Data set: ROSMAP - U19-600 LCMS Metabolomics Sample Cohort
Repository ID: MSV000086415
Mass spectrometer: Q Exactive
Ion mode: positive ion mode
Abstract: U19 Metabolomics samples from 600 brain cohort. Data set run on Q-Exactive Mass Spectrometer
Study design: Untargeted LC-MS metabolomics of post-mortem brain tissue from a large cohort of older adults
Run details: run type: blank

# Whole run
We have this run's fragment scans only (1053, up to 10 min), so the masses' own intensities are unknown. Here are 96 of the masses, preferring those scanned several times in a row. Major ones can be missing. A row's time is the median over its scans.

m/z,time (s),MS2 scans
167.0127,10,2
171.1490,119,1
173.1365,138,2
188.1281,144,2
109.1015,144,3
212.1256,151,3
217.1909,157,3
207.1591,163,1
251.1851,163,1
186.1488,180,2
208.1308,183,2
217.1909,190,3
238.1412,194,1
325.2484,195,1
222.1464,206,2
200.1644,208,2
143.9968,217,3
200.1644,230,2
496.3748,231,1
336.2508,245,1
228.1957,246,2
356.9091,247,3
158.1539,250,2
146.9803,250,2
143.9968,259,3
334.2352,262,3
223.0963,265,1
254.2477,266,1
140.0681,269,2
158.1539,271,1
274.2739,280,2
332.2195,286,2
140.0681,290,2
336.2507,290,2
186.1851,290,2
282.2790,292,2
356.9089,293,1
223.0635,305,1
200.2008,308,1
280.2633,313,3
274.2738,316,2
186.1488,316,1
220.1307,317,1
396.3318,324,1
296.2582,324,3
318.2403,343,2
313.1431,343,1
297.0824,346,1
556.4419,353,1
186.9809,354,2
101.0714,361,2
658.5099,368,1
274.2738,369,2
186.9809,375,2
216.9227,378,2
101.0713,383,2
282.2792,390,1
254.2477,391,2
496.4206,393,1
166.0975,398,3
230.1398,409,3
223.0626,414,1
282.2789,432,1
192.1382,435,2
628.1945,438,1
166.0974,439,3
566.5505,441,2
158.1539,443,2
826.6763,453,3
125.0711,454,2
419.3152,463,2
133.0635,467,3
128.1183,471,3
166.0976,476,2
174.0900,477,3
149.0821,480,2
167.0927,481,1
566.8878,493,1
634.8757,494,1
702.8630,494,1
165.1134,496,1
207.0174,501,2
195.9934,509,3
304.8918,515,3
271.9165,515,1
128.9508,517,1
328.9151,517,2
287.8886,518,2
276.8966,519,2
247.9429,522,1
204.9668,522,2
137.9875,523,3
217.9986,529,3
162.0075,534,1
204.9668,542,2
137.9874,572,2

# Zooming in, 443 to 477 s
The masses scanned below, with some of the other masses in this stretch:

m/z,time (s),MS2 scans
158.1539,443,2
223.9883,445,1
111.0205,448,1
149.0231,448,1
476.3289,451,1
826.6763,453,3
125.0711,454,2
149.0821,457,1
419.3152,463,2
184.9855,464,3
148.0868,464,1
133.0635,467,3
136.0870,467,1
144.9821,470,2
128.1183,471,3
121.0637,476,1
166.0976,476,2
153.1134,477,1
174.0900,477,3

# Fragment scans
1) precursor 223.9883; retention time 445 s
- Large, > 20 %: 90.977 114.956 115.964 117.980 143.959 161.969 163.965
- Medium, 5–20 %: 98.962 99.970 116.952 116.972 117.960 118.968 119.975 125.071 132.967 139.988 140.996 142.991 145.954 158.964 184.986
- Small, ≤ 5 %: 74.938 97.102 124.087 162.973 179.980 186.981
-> Likely inorganic or metal-containing ion.

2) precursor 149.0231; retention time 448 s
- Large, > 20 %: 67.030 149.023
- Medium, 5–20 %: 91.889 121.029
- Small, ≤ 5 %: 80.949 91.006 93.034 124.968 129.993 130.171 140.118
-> Ion formula C8H5O3+; adduct and structure open. A better scan would help confirm this.

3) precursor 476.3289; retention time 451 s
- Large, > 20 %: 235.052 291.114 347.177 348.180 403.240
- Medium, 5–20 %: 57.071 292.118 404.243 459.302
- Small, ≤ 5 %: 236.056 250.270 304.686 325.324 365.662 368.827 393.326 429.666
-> Tentatively bis(2,4-ditert-butylphenyl) hydrogen phosphite, CC(C)(C)c1ccc(OP(O)Oc2ccc(C(C)(C)C)cc2C(C)(C)C)c(C(C)(C)C)c1 (C28H43O3P, [M+NH4]+). Likely class: Benzene and substituted derivatives.
Peaks:
- 57.071 C4H9+
- 235.052 C12H12O3P+
- 291.114 C16H20O3P+
- 347.177 C20H28O3P+
- 403.240 C24H36O3P+ (C4H11N lost)
- 459.302 C28H44O3P+ (NH3 lost)
Ranked candidates for C28H43O3P [M+NH4]+:
- 0.58 bis(2,4-ditert-butylphenyl) hydrogen phosphite, CC(C)(C)c1ccc(OP(O)Oc2ccc(C(C)(C)C)cc2C(C)(C)C)c(C(C)(C)C)c1
- 0.42 not listed

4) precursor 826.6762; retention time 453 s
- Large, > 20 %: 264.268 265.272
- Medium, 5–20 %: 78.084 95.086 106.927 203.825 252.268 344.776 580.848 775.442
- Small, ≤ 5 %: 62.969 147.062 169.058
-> Ion C48H92NO9+, likely [M+H]+ of C48H91NO9; structure open. Likely class: Sphingolipids. A better scan would help confirm this.
Peaks:
- 95.086 C7H11+
- 252.268 C17H34N+
- 264.268 C18H34N+

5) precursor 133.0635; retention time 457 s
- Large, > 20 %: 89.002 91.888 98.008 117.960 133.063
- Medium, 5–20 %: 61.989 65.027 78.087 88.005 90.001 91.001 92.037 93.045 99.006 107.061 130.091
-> Not annotated.

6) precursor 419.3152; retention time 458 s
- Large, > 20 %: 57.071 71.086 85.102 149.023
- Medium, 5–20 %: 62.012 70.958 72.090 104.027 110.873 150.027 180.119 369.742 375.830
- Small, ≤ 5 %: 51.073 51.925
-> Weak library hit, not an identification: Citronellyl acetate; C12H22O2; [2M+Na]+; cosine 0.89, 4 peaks. Candidate ion formulas, none certain: C26H43O4+ 0.86. If right, neutral C26H42O4, [M+H]+. Under C26H43O4+: peaks explained: 149.023 C8H5O3+, 85.102 C6H13+, 71.086 C5H11+, 57.071 C4H9+.

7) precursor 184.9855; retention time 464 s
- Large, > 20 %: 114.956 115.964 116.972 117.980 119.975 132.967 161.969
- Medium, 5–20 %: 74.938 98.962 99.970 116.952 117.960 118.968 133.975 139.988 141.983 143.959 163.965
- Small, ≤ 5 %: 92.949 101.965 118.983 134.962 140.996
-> Likely inorganic or metal-containing ion.

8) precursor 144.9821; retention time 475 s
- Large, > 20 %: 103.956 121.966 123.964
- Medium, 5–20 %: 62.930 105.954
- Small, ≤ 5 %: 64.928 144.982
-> Likely inorganic or metal-containing ion.

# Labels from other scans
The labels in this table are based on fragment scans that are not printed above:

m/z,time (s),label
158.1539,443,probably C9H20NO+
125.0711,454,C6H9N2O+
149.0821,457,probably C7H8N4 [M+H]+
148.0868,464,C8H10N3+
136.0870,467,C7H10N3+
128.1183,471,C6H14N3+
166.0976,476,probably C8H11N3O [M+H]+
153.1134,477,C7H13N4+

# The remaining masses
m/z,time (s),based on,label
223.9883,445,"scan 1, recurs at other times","probably an inorganic or metal-containing ion (perhaps background, or a peak's tail)"
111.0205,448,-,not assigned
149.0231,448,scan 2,probably C8H5O3+
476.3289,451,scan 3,"tentatively bis(2,4-ditert-butylphenyl) hydrogen phosphite, C28H43O3P [M+NH4]+, usually a lab contaminant"
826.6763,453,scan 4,probably C48H91NO9 [M+H]+
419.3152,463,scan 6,not assigned
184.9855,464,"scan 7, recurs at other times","probably an inorganic or metal-containing ion (perhaps background, or a peak's tail)"
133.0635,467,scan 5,not assigned
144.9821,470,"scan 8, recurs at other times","probably an inorganic or metal-containing ion (perhaps background, or a peak's tail)"
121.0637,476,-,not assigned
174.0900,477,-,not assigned